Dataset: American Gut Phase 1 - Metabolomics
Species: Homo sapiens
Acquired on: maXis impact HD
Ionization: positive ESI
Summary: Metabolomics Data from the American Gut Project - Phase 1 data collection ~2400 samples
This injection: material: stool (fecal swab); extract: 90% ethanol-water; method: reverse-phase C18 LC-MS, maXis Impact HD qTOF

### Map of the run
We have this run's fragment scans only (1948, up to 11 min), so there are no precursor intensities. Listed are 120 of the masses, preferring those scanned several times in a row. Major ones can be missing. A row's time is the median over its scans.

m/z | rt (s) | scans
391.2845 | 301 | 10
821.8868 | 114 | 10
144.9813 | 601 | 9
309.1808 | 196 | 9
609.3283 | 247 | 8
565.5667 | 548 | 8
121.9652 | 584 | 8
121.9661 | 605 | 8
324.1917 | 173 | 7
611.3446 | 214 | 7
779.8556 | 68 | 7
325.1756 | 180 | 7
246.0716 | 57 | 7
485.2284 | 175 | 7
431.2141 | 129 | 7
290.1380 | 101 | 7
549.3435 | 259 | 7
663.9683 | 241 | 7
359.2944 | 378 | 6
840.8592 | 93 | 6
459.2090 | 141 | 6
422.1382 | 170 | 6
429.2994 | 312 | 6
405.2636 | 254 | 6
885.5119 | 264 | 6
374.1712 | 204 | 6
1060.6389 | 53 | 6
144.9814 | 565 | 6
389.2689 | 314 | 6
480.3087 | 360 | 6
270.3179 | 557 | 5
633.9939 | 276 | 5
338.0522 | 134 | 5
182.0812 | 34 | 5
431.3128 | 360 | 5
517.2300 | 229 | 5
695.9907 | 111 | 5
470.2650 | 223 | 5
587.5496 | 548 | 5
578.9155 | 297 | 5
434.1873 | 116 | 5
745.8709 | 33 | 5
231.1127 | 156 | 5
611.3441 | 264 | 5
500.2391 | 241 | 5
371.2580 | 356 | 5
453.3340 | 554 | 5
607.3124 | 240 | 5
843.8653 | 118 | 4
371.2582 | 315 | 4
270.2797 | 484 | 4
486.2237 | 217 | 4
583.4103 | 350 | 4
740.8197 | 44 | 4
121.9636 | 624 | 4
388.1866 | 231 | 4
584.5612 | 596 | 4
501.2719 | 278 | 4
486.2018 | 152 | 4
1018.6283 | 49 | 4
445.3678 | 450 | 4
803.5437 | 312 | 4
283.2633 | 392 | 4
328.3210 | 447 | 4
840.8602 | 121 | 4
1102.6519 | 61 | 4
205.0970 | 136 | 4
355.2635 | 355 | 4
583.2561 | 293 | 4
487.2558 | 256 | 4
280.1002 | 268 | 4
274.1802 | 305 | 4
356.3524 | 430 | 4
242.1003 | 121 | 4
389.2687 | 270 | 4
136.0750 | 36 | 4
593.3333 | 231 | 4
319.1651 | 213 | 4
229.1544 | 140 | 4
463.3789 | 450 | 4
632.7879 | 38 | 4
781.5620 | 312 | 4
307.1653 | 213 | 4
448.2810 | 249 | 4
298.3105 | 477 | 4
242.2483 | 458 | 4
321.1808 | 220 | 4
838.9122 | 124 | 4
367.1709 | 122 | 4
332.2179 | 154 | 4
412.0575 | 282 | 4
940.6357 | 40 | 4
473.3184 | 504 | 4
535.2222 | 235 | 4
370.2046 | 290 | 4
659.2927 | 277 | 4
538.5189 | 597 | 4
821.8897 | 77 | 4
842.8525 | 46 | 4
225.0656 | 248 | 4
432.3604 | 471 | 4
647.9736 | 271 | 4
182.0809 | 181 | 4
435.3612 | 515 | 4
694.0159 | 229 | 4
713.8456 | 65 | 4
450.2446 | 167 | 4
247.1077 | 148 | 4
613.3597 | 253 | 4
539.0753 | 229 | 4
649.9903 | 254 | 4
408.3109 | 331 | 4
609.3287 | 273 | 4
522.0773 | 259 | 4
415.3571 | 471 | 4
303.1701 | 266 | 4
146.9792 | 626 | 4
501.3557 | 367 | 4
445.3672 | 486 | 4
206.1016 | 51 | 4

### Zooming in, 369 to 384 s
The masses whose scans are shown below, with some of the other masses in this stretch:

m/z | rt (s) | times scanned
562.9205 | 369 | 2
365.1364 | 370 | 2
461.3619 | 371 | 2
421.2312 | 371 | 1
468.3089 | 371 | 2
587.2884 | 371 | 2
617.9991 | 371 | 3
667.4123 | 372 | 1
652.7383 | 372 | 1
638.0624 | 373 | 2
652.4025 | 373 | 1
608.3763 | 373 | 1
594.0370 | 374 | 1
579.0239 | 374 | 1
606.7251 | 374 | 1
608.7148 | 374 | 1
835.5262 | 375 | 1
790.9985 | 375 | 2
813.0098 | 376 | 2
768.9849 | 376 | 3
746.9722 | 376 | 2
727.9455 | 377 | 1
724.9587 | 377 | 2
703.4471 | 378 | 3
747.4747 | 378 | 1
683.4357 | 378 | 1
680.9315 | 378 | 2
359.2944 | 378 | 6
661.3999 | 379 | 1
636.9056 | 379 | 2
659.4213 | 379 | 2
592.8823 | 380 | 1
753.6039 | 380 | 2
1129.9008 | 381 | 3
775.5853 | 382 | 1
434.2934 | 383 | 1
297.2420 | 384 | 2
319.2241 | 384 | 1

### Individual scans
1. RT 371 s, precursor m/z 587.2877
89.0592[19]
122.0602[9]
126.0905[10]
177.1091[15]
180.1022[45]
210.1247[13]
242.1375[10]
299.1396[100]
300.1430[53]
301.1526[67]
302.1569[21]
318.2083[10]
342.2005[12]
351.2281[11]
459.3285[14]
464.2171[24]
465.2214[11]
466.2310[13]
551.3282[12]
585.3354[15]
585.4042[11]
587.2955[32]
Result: Likely formula C33H38N4O6 ([M+H]+, ion C33H39N4O6+). Likely class: Tetrapyrroles and derivatives. This scan alone may not settle the call.
Peak formulas, by exact mass:
- 122.0602 C7H8NO+
- 126.0905 C7H12NO+
- 180.1022 C10H14NO2+
- 210.1247 C12H18O3+•
- 242.1375 C12H20NO4+
- 299.1396 C20H17N3+•
- 300.1430 C14H22NO6+
- 301.1526 C17H21N2O3+
- 342.2005 C16H28N3O5+
- 351.2281 C19H31N2O4+
- 464.2171 C26H30N3O5+
- 466.2310 C26H32N3O5+

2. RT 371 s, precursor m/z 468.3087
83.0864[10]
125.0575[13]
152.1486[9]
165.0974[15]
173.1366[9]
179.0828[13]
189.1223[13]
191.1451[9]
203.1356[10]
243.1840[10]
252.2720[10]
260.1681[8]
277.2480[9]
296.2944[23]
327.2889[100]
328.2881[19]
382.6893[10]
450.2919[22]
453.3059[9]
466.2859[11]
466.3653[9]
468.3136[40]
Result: LPE 17:0, C22H46NO7P, [M+H]+; lysophosphatidylethanolamine by its class-specific fragments.
Peak formulas, by exact mass:
- 179.0828 C7H16O3P+
- 296.2944 C19H38NO+
- 327.2889 C20H39O3+

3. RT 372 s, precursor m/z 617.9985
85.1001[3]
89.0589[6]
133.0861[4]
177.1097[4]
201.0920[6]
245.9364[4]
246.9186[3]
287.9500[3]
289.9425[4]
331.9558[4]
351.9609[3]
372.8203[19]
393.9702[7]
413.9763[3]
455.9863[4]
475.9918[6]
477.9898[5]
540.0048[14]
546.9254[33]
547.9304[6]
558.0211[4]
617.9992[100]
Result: Reads as inorganic or metal-containing ion.

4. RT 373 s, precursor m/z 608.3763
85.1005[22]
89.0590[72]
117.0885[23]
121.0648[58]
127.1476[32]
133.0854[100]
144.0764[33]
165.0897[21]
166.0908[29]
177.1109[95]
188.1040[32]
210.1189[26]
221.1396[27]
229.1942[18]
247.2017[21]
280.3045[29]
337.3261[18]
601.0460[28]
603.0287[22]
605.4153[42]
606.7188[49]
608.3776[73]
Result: Low-mass fragments fit 144.0764 C5H10N3O2+, 133.0854 C6H13O3+, 127.1476 C9H19+, 121.0648 C8H9O+, 89.0590 C4H9O2+, 85.1005 C6H13+. Often a marker: 133.0854 (polyethylene glycol unit), 89.0590 (polyethylene glycol unit); isomers are possible.

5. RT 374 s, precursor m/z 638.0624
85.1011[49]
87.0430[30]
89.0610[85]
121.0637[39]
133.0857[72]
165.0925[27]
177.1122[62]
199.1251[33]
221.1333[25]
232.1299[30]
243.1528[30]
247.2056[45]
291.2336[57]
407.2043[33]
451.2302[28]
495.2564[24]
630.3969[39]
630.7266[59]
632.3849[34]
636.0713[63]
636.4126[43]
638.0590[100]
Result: Low-mass fragments fit 133.0857 C6H13O3+, 85.1011 C6H13+. Often a marker: 133.0857 (polyethylene glycol unit); isomers are possible.

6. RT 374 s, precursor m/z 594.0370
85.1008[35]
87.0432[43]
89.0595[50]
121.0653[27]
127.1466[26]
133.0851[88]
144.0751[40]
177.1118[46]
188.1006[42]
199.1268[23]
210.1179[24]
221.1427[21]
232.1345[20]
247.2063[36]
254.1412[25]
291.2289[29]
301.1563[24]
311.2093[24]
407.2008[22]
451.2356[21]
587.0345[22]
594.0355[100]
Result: Low-mass fragments fit 89.0595 C4H9O2+, 87.0432 C4H7O2+, 85.1008 C6H13+. Often a marker: 89.0595 (polyethylene glycol unit); isomers are possible.

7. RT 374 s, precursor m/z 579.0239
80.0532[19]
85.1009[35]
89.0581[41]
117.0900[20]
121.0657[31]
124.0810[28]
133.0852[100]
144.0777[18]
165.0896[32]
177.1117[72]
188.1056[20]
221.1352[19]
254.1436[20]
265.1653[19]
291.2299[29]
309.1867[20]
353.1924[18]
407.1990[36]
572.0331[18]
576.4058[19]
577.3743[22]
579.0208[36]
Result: Low-mass fragments fit 85.1009 C6H13+.

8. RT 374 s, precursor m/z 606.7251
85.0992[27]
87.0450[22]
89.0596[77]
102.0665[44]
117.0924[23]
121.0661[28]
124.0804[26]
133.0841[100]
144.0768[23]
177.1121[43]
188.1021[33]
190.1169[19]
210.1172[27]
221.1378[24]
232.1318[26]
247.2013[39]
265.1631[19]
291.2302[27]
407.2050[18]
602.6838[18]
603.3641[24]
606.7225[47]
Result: Low-mass fragments fit 89.0596 C4H9O2+. Often a marker: 89.0596 (polyethylene glycol unit); isomers are possible.

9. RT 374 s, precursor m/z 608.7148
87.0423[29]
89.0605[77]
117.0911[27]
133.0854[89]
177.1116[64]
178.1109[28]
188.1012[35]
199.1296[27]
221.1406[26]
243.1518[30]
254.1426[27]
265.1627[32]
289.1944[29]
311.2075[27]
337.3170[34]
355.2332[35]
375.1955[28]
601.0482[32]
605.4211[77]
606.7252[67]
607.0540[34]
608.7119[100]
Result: Low-mass fragments fit 133.0854 C6H13O3+, 117.0911 C6H13O2+. Often a marker: 133.0854 (polyethylene glycol unit); isomers are possible.

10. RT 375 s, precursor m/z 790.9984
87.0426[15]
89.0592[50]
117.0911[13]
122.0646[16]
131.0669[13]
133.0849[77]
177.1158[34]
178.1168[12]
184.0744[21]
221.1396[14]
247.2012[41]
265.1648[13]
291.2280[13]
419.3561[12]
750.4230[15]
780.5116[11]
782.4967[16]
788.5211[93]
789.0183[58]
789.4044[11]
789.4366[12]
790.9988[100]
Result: Low-mass fragments fit 117.0911 C6H13O2+, 89.0592 C4H9O2+. Often a marker: 89.0592 (polyethylene glycol unit); isomers are possible.

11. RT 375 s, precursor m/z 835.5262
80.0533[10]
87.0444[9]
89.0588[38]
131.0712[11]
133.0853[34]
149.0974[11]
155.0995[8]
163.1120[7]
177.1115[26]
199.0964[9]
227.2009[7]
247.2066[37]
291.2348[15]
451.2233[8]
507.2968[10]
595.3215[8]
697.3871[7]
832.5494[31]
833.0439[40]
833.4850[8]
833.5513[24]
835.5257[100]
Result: Low-mass fragments fit 163.1120 C11H15O+, 89.0588 C4H9O2+, 87.0444 C4H7O2+. Often a marker: 89.0588 (polyethylene glycol unit); isomers are possible.

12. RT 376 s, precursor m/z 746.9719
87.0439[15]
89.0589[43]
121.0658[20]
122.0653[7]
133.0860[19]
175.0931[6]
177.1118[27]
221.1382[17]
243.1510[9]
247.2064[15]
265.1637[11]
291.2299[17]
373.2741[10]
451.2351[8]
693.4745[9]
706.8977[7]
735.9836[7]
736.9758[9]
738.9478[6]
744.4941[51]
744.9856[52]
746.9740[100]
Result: Low-mass fragments fit 133.0860 C6H13O3+, 89.0589 C4H9O2+, 87.0439 C4H7O2+. Often a marker: 133.0860 (polyethylene glycol unit), 89.0589 (polyethylene glycol unit); isomers are possible.

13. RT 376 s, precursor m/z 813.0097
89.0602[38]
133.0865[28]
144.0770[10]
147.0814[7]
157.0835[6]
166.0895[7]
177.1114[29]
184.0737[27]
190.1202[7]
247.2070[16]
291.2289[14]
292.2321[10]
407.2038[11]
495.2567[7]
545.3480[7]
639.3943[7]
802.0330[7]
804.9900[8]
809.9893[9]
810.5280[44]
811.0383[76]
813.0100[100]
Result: Low-mass fragments fit 89.0602 C4H9O2+. Often a marker: 89.0602 (polyethylene glycol unit); isomers are possible.

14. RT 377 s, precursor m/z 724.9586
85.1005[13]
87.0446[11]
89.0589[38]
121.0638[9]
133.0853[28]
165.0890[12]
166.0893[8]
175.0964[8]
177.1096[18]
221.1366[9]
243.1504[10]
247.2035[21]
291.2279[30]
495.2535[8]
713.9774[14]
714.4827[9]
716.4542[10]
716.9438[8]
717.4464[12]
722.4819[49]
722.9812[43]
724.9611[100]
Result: Low-mass fragments fit 89.0589 C4H9O2+, 85.1005 C6H13+. Often a marker: 89.0589 (polyethylene glycol unit); isomers are possible.

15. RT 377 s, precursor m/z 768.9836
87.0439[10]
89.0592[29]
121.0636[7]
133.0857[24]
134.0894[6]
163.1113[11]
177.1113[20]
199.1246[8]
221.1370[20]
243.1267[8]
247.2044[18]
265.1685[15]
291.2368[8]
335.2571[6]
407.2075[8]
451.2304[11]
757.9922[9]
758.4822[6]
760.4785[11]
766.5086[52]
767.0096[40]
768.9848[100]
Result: Low-mass fragments fit 163.1113 C11H15O+, 133.0857 C6H13O3+, 89.0592 C4H9O2+, 87.0439 C4H7O2+. Often a marker: 133.0857 (polyethylene glycol unit), 89.0592 (polyethylene glycol unit); isomers are possible.

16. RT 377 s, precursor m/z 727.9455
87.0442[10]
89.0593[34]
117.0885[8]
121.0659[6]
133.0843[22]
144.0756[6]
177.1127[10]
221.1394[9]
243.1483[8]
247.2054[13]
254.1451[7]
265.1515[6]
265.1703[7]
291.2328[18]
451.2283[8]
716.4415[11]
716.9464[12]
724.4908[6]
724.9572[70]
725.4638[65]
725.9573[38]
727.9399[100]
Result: Low-mass fragments fit 144.0756 C5H10N3O2+, 89.0593 C4H9O2+, 87.0442 C4H7O2+. Often a marker: 89.0593 (polyethylene glycol unit); isomers are possible.

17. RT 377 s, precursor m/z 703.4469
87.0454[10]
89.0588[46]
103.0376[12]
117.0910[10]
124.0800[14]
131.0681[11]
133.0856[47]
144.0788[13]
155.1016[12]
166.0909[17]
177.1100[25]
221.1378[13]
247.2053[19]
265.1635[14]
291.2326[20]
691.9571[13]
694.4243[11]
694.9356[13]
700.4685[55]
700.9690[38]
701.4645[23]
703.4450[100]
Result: Low-mass fragments fit 133.0856 C6H13O3+, 117.0910 C6H13O2+, 89.0588 C4H9O2+. Often a marker: 133.0856 (polyethylene glycol unit), 89.0588 (polyethylene glycol unit); isomers are possible.

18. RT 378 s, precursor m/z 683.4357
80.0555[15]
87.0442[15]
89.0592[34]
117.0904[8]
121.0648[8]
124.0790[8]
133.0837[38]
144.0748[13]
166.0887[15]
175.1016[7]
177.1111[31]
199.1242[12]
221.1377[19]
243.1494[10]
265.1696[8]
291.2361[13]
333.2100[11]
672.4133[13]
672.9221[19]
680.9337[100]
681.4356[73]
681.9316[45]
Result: Ion formula probably C35H64NaO11+. This scan alone may not settle the call.

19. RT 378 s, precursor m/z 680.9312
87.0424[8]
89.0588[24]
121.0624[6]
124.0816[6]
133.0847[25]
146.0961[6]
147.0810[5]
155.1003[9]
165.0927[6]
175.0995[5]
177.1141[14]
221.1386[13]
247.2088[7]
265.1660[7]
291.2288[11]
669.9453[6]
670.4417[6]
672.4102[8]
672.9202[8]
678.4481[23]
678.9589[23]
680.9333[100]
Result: Low-mass fragments fit 146.0961 C10H12N+, 89.0588 C4H9O2+. Often a marker: 89.0588 (polyethylene glycol unit); isomers are possible.

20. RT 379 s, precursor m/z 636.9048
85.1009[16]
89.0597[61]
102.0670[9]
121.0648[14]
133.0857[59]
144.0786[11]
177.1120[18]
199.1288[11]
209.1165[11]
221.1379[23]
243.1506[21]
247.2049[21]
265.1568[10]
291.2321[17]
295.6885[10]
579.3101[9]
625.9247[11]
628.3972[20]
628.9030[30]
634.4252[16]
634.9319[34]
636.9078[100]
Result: Low-mass fragments fit 133.0857 C6H13O3+, 121.0648 C8H9O+, 89.0597 C4H9O2+, 85.1009 C6H13+. Often a marker: 133.0857 (polyethylene glycol unit), 89.0597 (polyethylene glycol unit); isomers are possible.

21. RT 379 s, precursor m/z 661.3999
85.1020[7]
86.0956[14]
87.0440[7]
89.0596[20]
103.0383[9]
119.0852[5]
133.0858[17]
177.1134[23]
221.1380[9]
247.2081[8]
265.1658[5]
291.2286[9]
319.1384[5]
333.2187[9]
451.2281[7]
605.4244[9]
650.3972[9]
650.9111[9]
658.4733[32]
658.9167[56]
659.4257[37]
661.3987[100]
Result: Low-mass fragments fit 133.0858 C6H13O3+, 119.0852 C9H11+, 103.0383 C4H7O3+, 89.0596 C4H9O2+, 87.0440 C4H7O2+, 86.0956 C5H12N+. Often a marker: 133.0858 (polyethylene glycol unit), 89.0596 (polyethylene glycol unit), 86.0956 (leucine or isoleucine immonium); isomers are possible.

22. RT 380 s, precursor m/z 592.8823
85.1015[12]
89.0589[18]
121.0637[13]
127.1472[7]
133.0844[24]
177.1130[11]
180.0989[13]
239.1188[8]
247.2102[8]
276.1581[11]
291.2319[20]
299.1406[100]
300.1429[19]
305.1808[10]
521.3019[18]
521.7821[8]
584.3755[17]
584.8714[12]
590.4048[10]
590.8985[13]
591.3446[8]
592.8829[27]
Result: Low-mass fragments fit 127.1472 C9H19+, 89.0589 C4H9O2+, 85.1015 C6H13+. Often a marker: 89.0589 (polyethylene glycol unit); isomers are possible.

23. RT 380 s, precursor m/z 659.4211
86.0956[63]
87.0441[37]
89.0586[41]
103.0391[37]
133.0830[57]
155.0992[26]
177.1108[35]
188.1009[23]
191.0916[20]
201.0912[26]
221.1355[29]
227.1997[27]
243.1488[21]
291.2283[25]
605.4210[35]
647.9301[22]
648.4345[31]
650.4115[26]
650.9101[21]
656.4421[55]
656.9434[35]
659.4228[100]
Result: Low-mass fragments fit 103.0391 C4H7O3+, 87.0441 C4H7O2+, 86.0956 C5H12N+. Often a marker: 86.0956 (leucine or isoleucine immonium); isomers are possible.

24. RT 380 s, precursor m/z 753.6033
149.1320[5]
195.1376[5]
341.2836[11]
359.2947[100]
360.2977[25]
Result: Composition C48H81O6+; not identified further. Likely class: Steroids and steroid derivatives.
Peak formulas, by exact mass:
- 149.1320 C11H17+
- 195.1376 C12H19O2+
- 341.2836 C24H37O+
- 359.2947 C24H39O2+

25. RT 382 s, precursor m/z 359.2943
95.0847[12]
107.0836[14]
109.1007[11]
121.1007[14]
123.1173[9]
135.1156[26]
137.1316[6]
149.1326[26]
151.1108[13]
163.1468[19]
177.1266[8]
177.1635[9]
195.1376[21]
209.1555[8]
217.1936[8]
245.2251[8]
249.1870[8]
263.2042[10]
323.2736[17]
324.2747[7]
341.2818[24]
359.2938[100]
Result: Tentatively Lithocholic acid, CC(CCC(=O)O)C1CCC2C3CCC4CC(O)CCC4(C)C3CCC12C (C24H40O3, [M+H-H2O]+). Likely class: Steroids and steroid derivatives.
Candidates for C24H40O3 [M+H-H2O]+, with the chance of each:
- Lithocholic acid, CC(CCC(=O)O)C1CCC2C3CCC4CC(O)CCC4(C)C3CCC12C, p=0.52
- CC(CCC(=O)O)C1CCC2C3CCC4(O)CCCCC4(C)C3CCC12C, p=0.04
- CC(CCC(=O)O)C1CCC2C3CCC4CCCC(O)C4(C)C3CCC12C, p=0.04
- none of these, p=0.40
Peak formulas, by exact mass:
- 95.0847 C7H11+
- 109.1007 C8H13+
- 121.1007 C9H13+
- 123.1173 C9H15+
- 135.1156 C10H15+
- 137.1316 C10H17+
- 149.1326 C11H17+
- 151.1108 C10H15O+
- 163.1468 C12H19+
- 177.1266 C12H17O+
- 177.1635 C13H21+
- 195.1376 C12H19O2+
- 217.1936 C16H25+
- 245.2251 C18H29+
- 323.2736 C24H35+ (loss of 2 H2O)
- 341.2818 C24H37O+ (loss of H2O)
- 359.2938 precursor

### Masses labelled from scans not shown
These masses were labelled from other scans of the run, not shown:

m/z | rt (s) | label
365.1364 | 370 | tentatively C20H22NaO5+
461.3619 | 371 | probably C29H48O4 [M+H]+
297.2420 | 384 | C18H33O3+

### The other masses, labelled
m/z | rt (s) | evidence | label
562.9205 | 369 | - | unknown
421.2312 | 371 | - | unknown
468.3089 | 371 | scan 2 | LPE 17:0, C22H46NO7P [M+H]+
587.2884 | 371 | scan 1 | probably C33H38N4O6 [M+H]+
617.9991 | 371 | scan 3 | probably an inorganic or metal-containing ion
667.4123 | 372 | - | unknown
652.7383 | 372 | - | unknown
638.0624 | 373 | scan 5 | unknown
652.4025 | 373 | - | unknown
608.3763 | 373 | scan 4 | unknown
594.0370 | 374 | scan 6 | unknown
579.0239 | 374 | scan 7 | unknown
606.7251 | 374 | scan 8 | unknown
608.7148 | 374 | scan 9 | unknown
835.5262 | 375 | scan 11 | unknown
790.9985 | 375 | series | probably an ethoxylated polymer, in a series with steps of C2H4O
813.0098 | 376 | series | probably an ethoxylated polymer, in a series with steps of C2H4O
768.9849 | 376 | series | probably an ethoxylated polymer, in a series with steps of C2H4O
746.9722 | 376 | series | probably an ethoxylated polymer, in a series with steps of C2H4O
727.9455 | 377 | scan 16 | unknown
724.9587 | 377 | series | probably an ethoxylated polymer, in a series with steps of C2H4O
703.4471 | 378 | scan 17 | unknown
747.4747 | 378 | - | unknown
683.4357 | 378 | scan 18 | tentatively C35H64NaO11+
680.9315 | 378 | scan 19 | unknown
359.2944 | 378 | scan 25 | tentatively Lithocholic acid, C24H40O3 [M+H-H2O]+
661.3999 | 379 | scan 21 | unknown
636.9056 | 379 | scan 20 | unknown
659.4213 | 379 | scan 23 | unknown
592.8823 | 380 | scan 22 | unknown
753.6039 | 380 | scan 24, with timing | probably [2M+H]+ of the molecule that gives 359.2944 (tentatively Lithocholic acid)
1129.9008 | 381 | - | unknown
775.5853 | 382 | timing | probably [2M+Na]+ of the molecule that gives 359.2944 (tentatively Lithocholic acid)
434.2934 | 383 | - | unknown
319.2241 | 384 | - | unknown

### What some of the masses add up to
- At 378 s, 3 masses probably come from one molecule, tentatively Lithocholic acid (C24H40O3): 359.2944 [M+H-H2O]+, 753.6039 [2M+H]+ and 775.5853 [2M+Na]+.